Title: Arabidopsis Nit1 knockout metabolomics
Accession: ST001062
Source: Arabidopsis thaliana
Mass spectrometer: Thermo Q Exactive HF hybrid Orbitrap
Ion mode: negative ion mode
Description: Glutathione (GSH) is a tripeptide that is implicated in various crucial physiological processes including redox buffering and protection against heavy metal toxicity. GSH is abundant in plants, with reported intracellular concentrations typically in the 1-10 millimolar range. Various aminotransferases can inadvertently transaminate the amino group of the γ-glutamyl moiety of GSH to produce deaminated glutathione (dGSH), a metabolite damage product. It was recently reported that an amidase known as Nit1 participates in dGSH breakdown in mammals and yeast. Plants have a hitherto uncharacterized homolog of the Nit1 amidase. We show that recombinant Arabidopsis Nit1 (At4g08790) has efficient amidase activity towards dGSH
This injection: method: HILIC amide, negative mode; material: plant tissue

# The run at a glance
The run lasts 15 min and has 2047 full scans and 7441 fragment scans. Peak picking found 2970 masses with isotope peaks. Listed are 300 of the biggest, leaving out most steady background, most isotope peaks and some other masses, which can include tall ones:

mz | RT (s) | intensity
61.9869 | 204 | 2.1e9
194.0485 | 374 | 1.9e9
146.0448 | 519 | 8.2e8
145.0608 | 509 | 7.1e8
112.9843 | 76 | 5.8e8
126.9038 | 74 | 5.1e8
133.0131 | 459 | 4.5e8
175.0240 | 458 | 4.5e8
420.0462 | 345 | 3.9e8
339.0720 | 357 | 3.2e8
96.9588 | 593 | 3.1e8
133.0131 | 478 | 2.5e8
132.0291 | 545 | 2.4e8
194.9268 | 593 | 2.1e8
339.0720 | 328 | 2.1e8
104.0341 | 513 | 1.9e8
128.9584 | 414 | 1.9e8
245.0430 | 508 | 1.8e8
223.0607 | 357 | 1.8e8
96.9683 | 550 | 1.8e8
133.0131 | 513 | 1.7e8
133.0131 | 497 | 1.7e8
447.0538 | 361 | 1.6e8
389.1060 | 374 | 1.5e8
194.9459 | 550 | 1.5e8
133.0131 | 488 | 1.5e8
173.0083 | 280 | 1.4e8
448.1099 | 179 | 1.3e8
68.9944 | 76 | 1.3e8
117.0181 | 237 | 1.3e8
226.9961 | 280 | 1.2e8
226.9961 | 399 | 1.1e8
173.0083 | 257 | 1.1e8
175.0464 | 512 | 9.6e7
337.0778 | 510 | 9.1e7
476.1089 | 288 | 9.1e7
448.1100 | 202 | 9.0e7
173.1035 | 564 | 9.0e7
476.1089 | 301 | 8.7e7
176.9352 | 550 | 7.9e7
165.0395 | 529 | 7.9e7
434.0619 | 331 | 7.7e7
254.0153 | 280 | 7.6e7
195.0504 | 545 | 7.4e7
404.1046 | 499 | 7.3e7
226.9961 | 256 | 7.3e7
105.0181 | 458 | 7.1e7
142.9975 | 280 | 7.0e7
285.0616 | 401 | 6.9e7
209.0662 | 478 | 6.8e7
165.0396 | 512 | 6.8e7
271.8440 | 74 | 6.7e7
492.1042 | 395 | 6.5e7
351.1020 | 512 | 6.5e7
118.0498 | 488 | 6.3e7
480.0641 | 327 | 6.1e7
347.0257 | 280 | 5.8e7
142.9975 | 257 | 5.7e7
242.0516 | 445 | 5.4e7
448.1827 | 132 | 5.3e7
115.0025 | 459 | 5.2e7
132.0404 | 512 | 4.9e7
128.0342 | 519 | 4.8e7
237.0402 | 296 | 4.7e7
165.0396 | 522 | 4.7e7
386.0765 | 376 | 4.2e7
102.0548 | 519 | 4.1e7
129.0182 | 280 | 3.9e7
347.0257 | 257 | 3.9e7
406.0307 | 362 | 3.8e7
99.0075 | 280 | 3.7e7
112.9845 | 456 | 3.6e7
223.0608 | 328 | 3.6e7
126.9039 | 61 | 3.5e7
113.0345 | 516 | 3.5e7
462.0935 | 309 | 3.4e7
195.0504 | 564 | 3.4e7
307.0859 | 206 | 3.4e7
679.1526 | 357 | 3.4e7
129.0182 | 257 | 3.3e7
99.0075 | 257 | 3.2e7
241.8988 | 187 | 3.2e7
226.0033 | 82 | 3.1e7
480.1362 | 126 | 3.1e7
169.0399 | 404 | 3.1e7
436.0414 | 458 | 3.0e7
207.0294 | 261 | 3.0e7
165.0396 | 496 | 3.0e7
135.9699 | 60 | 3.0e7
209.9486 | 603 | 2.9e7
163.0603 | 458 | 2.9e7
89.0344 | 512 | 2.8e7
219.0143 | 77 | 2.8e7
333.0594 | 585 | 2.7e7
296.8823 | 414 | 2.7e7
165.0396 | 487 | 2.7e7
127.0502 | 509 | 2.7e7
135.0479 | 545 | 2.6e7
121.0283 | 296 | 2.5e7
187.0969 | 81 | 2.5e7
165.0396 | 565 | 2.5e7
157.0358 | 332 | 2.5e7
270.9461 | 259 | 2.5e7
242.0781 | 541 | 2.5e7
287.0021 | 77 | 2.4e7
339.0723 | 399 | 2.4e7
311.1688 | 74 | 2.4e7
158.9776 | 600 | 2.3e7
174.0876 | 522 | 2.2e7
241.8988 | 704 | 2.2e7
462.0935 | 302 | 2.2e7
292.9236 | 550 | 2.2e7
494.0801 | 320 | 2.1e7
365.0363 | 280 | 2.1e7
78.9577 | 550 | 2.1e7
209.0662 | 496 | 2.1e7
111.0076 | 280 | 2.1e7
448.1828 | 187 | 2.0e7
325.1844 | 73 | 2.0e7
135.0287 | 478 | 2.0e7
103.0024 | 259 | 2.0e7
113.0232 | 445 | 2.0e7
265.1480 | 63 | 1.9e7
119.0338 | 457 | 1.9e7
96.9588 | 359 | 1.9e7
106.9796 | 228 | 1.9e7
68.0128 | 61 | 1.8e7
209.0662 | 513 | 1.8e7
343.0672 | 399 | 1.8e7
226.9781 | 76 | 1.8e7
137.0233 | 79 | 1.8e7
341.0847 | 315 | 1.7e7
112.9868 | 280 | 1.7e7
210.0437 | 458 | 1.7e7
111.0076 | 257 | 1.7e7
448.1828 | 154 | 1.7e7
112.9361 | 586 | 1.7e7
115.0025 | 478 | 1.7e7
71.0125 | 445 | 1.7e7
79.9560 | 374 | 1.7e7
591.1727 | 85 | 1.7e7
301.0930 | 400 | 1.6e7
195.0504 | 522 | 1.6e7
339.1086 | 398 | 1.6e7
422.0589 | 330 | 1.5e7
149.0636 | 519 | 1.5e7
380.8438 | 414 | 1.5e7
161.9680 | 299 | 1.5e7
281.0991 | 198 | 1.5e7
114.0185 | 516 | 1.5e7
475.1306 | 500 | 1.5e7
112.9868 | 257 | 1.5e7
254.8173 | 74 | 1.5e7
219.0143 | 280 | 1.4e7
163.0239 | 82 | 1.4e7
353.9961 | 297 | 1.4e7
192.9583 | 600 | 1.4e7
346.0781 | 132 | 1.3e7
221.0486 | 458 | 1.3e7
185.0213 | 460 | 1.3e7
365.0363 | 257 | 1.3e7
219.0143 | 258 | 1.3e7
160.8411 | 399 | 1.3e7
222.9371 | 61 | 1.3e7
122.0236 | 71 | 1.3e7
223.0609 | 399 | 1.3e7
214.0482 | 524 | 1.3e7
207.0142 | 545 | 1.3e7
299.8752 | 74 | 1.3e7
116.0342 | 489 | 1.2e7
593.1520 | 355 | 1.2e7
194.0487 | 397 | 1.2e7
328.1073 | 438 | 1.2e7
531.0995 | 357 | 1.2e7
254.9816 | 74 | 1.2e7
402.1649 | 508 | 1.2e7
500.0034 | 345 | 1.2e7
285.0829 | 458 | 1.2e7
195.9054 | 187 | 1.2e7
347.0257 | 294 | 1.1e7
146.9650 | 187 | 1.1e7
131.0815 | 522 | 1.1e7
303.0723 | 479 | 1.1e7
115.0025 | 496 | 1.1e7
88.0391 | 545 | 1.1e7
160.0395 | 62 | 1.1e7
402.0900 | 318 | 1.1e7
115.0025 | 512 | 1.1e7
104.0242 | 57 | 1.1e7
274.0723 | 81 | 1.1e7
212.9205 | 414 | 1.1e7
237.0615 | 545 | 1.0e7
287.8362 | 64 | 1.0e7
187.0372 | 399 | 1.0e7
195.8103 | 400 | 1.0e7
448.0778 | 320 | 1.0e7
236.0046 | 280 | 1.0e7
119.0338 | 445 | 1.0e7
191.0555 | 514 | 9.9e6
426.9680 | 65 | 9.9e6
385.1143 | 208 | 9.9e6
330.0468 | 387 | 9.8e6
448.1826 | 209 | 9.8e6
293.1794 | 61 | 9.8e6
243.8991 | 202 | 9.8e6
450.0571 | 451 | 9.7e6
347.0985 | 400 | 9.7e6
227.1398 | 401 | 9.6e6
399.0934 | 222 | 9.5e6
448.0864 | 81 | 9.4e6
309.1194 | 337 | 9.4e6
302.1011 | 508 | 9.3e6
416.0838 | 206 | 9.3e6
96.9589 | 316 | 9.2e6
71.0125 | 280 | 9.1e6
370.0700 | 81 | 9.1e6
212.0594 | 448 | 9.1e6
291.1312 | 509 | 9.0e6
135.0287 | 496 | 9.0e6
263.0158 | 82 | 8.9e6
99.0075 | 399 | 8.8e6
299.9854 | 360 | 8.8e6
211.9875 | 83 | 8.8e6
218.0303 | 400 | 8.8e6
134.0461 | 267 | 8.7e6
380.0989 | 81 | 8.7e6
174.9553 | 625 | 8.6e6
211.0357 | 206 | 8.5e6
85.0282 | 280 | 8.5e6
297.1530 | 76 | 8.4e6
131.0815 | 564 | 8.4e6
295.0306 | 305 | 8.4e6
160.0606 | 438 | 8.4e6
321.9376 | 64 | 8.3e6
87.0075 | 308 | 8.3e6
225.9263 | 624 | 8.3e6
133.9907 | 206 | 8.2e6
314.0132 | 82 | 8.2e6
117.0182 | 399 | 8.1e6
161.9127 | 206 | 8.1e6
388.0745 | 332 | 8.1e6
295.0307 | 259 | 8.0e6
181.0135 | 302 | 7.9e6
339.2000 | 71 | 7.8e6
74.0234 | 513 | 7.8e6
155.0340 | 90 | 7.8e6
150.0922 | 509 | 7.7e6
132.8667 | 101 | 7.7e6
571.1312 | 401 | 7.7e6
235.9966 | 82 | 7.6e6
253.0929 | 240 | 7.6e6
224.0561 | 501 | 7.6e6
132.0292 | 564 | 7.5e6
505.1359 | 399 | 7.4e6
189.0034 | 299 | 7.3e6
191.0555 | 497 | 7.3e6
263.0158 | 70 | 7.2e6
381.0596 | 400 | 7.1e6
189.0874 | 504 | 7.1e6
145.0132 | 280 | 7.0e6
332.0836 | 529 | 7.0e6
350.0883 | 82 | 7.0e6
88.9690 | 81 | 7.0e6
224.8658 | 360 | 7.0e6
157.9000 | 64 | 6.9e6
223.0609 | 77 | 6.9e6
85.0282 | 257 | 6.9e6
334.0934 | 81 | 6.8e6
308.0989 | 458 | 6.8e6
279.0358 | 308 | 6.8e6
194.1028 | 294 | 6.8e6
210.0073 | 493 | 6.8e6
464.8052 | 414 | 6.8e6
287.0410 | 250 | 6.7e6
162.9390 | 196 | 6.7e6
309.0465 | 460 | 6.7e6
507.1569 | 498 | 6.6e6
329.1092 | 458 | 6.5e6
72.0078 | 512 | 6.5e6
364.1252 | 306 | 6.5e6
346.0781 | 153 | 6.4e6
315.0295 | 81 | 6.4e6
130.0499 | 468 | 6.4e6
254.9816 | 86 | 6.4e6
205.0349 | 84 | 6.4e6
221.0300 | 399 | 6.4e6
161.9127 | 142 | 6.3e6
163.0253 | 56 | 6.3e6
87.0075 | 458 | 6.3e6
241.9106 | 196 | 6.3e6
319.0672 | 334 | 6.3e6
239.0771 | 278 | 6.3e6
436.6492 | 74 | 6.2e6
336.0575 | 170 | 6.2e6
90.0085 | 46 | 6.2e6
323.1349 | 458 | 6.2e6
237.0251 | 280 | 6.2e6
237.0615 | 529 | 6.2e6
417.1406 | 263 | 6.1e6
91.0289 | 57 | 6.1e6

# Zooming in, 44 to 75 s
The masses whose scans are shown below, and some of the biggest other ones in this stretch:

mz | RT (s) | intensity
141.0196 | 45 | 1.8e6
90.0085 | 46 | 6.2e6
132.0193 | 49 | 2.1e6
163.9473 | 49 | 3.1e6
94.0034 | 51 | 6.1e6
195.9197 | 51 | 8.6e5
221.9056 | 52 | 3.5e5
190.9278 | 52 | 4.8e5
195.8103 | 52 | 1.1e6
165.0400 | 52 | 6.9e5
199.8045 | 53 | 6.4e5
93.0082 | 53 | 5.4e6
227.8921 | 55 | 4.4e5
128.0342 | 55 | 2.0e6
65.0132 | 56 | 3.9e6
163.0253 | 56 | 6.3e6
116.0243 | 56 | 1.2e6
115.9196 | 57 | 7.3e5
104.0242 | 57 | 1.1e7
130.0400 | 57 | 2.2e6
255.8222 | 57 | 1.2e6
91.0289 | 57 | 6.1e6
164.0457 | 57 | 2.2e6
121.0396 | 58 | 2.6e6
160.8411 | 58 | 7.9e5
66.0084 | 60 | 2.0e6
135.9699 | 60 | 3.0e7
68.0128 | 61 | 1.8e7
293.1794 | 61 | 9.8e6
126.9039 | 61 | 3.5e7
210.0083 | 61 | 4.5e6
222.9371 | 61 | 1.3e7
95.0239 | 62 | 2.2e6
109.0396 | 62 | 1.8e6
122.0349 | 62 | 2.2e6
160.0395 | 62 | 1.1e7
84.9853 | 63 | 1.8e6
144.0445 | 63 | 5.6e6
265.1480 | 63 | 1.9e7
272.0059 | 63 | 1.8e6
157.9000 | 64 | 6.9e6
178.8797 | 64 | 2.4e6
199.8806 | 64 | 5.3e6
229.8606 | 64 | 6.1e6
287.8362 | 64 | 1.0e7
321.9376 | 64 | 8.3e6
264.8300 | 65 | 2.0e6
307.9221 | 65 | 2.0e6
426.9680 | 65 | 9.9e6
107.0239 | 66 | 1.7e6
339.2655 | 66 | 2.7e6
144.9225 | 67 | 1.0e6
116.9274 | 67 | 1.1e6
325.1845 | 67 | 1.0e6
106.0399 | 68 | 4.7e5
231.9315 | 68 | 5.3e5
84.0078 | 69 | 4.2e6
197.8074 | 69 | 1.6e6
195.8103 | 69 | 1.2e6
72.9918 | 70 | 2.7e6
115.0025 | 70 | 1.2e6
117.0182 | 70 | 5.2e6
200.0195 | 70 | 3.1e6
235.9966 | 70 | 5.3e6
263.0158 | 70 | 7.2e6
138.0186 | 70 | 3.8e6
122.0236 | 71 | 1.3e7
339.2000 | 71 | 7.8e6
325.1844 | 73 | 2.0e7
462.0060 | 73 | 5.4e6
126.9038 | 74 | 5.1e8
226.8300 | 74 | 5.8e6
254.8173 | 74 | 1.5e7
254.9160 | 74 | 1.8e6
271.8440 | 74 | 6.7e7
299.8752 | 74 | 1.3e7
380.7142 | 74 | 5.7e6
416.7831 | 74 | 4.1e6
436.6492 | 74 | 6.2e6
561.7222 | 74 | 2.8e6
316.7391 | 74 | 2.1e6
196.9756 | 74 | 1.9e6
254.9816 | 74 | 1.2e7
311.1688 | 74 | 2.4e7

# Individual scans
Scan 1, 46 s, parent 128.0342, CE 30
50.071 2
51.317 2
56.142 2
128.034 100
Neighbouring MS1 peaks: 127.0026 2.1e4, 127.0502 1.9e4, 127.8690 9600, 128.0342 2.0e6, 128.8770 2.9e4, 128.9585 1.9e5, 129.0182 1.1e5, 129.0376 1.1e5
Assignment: Ion formula probably C5H6NO3-. A better scan would help confirm this.

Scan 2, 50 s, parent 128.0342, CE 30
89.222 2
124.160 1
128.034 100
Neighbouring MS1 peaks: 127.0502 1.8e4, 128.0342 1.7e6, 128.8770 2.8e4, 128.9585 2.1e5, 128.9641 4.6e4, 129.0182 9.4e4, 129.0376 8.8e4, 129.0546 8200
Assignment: Ion formula probably C5H6NO3-. A better scan would help confirm this.

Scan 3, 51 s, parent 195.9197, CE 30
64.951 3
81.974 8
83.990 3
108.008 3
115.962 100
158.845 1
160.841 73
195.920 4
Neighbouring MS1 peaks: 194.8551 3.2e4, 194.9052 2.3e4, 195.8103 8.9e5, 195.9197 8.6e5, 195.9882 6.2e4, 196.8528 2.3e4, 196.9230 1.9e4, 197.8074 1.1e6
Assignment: Likely inorganic or metal-containing ion. The spectrum may be mixed.

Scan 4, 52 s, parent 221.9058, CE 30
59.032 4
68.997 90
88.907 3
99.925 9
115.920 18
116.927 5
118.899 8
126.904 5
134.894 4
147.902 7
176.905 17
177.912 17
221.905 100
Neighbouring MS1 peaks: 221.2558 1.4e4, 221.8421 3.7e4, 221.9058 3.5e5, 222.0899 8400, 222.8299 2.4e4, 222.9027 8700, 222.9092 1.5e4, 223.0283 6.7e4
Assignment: Likely inorganic or metal-containing ion.

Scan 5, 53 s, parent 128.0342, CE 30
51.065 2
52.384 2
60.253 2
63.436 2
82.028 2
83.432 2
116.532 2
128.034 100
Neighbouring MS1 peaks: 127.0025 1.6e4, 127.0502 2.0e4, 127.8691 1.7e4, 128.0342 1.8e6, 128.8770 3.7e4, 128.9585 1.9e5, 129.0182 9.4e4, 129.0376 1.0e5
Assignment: Ion formula probably C5H6NO3-. A better scan would help confirm this.

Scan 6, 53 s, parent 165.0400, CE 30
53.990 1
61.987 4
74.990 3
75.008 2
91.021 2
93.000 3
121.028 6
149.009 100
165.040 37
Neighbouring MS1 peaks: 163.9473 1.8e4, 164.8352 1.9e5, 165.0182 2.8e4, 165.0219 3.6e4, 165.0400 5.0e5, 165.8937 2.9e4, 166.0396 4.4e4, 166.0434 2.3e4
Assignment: Formula candidates: C6H5N4O2-, score 0.24; C6H13OS2-, score 0.16.

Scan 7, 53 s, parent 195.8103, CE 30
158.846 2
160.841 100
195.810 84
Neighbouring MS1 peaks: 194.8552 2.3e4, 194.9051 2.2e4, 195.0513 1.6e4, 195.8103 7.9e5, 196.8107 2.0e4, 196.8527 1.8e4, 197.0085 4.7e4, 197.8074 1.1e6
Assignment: Likely inorganic or metal-containing ion.

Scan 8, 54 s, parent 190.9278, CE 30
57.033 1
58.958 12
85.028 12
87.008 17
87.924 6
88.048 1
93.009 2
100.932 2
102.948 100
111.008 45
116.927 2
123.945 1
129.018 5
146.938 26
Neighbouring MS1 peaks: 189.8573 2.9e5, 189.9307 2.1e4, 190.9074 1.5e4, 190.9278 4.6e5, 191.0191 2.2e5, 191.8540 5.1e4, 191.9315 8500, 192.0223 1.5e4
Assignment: Likely inorganic or metal-containing ion.

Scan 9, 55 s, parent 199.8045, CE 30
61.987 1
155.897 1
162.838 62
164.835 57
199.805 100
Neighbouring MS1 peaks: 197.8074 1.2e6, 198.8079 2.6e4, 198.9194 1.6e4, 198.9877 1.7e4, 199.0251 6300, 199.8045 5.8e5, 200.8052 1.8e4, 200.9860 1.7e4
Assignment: Likely inorganic or metal-containing ion. A better scan would help confirm this.

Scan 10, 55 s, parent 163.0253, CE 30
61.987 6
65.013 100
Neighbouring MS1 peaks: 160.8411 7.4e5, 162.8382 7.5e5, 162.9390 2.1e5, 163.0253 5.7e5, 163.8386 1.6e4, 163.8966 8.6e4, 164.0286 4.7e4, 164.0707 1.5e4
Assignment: Composition C5H7O6-; not identified further. This ion alone may not settle the call. Much of the strong signal is not assigned to this ion. The spectrum may be mixed.

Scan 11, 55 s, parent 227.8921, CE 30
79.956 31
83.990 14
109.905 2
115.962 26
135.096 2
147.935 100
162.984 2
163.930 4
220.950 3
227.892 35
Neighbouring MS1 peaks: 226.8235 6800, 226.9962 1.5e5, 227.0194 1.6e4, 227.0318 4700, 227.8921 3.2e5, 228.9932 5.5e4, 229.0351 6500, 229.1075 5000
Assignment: Likely inorganic or metal-containing ion.

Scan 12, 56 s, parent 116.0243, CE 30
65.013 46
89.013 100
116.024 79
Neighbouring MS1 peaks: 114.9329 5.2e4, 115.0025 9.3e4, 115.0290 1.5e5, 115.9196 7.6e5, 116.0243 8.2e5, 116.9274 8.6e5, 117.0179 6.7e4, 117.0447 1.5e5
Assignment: Likely formula C6H3N3 ([M-H]-, ion C6H2N3-). A better scan would help confirm this. The spectrum may be mixed.

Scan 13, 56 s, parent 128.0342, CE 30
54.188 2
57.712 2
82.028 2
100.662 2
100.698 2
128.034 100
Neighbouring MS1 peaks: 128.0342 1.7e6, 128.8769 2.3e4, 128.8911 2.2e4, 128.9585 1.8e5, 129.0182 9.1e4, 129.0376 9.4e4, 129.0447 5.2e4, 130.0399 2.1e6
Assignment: Ion formula probably C5H6NO3-. A better scan would help confirm this.

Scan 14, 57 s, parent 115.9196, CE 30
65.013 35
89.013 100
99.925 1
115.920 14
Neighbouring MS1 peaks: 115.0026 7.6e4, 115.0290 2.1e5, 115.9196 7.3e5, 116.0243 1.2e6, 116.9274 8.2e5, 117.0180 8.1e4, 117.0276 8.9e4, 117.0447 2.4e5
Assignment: Likely inorganic or metal-containing ion. A better scan would help confirm this. The spectrum may be mixed.

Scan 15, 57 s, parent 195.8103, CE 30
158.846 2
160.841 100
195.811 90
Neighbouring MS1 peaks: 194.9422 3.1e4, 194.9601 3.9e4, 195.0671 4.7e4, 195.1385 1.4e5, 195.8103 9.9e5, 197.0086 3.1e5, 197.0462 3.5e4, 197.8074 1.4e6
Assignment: Likely inorganic or metal-containing ion.

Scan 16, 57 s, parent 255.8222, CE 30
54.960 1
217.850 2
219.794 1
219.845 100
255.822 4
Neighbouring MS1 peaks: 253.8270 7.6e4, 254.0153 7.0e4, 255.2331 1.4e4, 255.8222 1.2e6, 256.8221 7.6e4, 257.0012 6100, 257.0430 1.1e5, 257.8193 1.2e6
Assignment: Likely inorganic or metal-containing ion. A better scan would help confirm this.

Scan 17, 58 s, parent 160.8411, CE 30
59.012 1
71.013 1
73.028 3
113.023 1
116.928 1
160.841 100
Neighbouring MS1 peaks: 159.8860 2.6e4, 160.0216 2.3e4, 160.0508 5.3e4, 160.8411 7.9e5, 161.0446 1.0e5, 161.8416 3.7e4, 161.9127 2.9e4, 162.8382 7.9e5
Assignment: Likely inorganic or metal-containing ion. A better scan would help confirm this.

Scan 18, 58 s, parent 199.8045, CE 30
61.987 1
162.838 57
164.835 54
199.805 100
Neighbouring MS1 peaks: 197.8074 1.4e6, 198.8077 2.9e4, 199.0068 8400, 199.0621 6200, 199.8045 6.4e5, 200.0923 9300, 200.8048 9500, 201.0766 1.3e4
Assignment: Likely inorganic or metal-containing ion. A better scan would help confirm this.

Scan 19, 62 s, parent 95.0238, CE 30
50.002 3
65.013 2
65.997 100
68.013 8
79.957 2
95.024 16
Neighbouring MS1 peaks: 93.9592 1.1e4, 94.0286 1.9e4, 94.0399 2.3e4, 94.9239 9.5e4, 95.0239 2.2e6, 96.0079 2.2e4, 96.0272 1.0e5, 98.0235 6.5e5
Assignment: Ion formula probably C4H3N2O-.
Annotated peaks: m/z 65.997 C3NO- (CH3N lost); m/z 68.013 C3H2NO- (HCN lost); m/z 95.024 C4H3N2O- (precursor)

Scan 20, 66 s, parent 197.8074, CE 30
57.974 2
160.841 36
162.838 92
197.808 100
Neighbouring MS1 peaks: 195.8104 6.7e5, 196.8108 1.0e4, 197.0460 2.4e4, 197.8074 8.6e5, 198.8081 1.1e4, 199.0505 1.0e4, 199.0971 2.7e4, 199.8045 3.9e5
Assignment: Likely inorganic or metal-containing ion. A better scan would help confirm this.

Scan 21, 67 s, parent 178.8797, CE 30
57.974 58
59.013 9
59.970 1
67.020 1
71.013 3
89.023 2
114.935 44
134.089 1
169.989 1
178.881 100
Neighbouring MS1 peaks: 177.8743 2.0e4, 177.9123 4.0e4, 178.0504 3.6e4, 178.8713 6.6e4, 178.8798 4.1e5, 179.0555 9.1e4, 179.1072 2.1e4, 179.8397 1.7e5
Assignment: Likely inorganic or metal-containing ion.

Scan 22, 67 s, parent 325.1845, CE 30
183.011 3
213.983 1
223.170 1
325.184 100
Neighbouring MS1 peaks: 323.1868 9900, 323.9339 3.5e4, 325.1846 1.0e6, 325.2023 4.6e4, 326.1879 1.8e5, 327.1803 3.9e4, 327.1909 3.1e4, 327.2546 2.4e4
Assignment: Ion formula probably C18H29O3S-.
Annotated peaks: m/z 183.011 C8H7O3S- (C10H22 lost); m/z 223.170 C14H23O2- (C4H6OS lost); m/z 325.184 C18H29O3S- (precursor)

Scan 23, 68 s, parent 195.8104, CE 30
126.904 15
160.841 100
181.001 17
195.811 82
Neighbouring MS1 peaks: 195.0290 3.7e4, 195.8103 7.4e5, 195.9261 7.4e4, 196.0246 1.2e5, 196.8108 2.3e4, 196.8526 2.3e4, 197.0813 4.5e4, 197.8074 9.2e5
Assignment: Likely inorganic or metal-containing ion.

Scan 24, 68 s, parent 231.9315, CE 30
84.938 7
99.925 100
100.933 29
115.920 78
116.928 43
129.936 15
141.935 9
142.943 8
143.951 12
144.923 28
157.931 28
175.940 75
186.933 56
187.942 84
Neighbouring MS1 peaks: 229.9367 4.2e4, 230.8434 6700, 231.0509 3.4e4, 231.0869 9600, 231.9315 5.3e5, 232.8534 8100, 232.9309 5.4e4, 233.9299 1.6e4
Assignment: Likely inorganic or metal-containing ion.

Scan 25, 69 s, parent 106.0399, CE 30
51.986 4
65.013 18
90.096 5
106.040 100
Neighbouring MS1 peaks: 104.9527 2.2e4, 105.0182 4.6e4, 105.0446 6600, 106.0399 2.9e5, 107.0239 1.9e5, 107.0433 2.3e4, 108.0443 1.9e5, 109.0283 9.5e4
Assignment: Likely formula C5H5N3 ([M-H]-, ion C5H4N3-). A better scan would help confirm this.
Annotated peaks: m/z 65.013 C3HN2- (C2H3N lost); m/z 106.040 C5H4N3- (precursor)

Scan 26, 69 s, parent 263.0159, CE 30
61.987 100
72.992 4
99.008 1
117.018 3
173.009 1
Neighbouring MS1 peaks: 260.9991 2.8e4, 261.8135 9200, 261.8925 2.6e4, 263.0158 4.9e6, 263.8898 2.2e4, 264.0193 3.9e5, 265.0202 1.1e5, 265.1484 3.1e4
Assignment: Likely inorganic or metal-containing ion. A better scan would help confirm this.

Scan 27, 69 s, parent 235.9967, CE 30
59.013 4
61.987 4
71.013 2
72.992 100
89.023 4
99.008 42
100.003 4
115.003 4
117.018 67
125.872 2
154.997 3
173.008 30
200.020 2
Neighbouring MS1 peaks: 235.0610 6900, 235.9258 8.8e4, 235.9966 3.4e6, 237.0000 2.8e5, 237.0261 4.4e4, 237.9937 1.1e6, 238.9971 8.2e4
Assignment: Ion formula probably C7H7ClNO6-.
Annotated peaks: m/z 72.992 C2HO3- (C5H6ClNO3 lost); m/z 99.008 C4H3O3- (C3H4ClNO3 lost); m/z 100.003 C3H2NO3- (C4H5ClO3 lost); m/z 115.003 C4H3O4- (C3H4ClNO2 lost); m/z 117.018 C4H5O4- (C3H2ClNO2 lost); m/z 173.008 C6H5O6- (CH2ClN lost)

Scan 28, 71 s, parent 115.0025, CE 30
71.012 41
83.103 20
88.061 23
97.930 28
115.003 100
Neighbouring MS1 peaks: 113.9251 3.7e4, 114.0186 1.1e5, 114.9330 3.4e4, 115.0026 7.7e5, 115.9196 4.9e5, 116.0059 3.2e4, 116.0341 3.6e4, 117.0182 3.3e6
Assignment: Ion formula probably C4H3O4-.

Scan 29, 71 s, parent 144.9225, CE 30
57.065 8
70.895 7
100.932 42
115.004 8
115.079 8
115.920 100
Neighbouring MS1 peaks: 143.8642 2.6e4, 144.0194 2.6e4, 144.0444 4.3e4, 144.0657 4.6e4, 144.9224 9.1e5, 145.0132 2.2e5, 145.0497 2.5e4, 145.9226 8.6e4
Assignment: Likely inorganic or metal-containing ion. A better scan would help confirm this.

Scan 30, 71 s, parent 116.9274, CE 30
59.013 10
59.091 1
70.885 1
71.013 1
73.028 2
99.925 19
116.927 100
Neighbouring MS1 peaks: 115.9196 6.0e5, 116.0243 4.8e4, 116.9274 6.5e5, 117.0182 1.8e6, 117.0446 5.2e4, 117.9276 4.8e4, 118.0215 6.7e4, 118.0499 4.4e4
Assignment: Unassigned. The spectrum may be mixed.

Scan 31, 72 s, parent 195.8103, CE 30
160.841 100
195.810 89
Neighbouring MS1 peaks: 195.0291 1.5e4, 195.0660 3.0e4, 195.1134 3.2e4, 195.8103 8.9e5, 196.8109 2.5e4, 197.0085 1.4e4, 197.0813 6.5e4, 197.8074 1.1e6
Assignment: Likely inorganic or metal-containing ion. A better scan would help confirm this.

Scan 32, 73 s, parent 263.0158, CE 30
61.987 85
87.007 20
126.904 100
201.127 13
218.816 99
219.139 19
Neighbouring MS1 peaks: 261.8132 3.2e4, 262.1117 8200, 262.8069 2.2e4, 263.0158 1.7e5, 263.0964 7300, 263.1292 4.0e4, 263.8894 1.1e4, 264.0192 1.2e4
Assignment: Appears at about the same time as scan 27, and the two masses fit one molecule, C7H7NO6, as [M+Cl]- there and [M+NO3]- here. From this scan alone: Likely inorganic or metal-containing ion.

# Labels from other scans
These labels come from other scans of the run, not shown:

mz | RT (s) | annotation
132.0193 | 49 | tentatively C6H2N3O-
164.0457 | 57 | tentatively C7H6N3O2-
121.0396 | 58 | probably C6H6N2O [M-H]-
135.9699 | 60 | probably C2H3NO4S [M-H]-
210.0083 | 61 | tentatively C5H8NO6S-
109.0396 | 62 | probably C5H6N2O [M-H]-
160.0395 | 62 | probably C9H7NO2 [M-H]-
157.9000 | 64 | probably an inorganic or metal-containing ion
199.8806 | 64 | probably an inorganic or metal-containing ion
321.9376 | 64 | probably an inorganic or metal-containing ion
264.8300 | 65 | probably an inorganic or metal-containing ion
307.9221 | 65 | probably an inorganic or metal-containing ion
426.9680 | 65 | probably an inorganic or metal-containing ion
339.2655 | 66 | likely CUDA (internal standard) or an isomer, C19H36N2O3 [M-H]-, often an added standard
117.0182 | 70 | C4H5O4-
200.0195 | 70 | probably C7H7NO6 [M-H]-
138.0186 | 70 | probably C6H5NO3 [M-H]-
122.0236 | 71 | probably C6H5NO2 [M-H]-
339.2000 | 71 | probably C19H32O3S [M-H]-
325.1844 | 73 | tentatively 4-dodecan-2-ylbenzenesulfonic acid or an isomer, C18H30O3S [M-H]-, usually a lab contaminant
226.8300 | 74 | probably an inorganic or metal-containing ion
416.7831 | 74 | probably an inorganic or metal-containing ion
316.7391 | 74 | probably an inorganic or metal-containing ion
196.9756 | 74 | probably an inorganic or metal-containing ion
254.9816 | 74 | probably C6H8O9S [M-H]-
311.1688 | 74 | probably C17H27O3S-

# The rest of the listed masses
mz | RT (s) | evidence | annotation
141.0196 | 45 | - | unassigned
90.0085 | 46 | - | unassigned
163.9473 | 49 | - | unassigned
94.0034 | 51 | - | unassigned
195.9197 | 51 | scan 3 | probably an inorganic or metal-containing ion
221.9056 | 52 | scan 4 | probably an inorganic or metal-containing ion
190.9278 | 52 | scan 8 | probably an inorganic or metal-containing ion
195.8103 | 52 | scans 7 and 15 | probably an inorganic or metal-containing ion
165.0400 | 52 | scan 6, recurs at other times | unassigned (perhaps background, or a peak's tail)
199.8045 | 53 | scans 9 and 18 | probably an inorganic or metal-containing ion
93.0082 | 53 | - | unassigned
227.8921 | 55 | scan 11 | probably an inorganic or metal-containing ion
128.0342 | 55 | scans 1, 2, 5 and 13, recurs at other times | tentatively C5H6NO3- (perhaps background, or a peak's tail)
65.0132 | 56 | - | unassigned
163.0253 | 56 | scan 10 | probably C5H7O6- (the spectrum may be mixed)
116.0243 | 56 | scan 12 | probably C6H3N3 [M-H]- (the spectrum may be mixed)
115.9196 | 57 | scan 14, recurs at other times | probably an inorganic or metal-containing ion (perhaps background, or a peak's tail)
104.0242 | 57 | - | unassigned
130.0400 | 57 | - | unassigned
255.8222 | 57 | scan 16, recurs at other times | probably an inorganic or metal-containing ion (perhaps background, or a peak's tail)
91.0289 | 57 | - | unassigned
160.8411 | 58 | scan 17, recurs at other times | probably an inorganic or metal-containing ion (perhaps background, or a peak's tail)
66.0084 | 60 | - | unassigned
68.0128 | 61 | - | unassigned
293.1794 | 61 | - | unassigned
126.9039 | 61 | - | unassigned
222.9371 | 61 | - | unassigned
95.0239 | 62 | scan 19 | tentatively C4H3N2O-
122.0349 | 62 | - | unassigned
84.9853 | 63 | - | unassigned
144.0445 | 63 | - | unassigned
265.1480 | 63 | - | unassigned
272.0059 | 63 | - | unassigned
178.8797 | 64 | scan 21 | probably an inorganic or metal-containing ion
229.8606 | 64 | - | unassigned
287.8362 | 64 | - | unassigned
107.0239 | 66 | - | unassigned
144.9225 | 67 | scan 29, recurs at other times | probably an inorganic or metal-containing ion (perhaps background, or a peak's tail)
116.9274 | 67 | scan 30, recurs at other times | unassigned (perhaps background, or a peak's tail)
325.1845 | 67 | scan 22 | tentatively C18H29O3S-
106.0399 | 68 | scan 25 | probably C5H5N3 [M-H]-
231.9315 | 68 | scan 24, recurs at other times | probably an inorganic or metal-containing ion (perhaps background, or a peak's tail)
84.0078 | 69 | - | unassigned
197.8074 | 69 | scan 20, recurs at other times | probably an inorganic or metal-containing ion (perhaps background, or a peak's tail)
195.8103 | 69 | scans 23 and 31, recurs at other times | probably an inorganic or metal-containing ion (perhaps background, or a peak's tail)
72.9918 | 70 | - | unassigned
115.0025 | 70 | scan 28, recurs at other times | tentatively C4H3O4- (perhaps background, or a peak's tail)
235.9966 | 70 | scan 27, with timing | probably [M+Cl]- of the molecule that gives 200.0195 (C7H7NO6)
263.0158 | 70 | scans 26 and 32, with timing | probably [M+NO3]- of the molecule that gives 200.0195 (C7H7NO6)
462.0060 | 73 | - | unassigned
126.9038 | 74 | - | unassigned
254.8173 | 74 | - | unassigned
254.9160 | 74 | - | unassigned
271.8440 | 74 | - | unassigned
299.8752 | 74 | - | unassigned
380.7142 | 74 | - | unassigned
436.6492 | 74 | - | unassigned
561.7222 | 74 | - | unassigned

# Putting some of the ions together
- At 70 s, 3 masses probably come from one molecule, C7H7NO6: 200.0195 [M-H]-, 235.9966 [M+Cl]- and 263.0158 [M+NO3]-.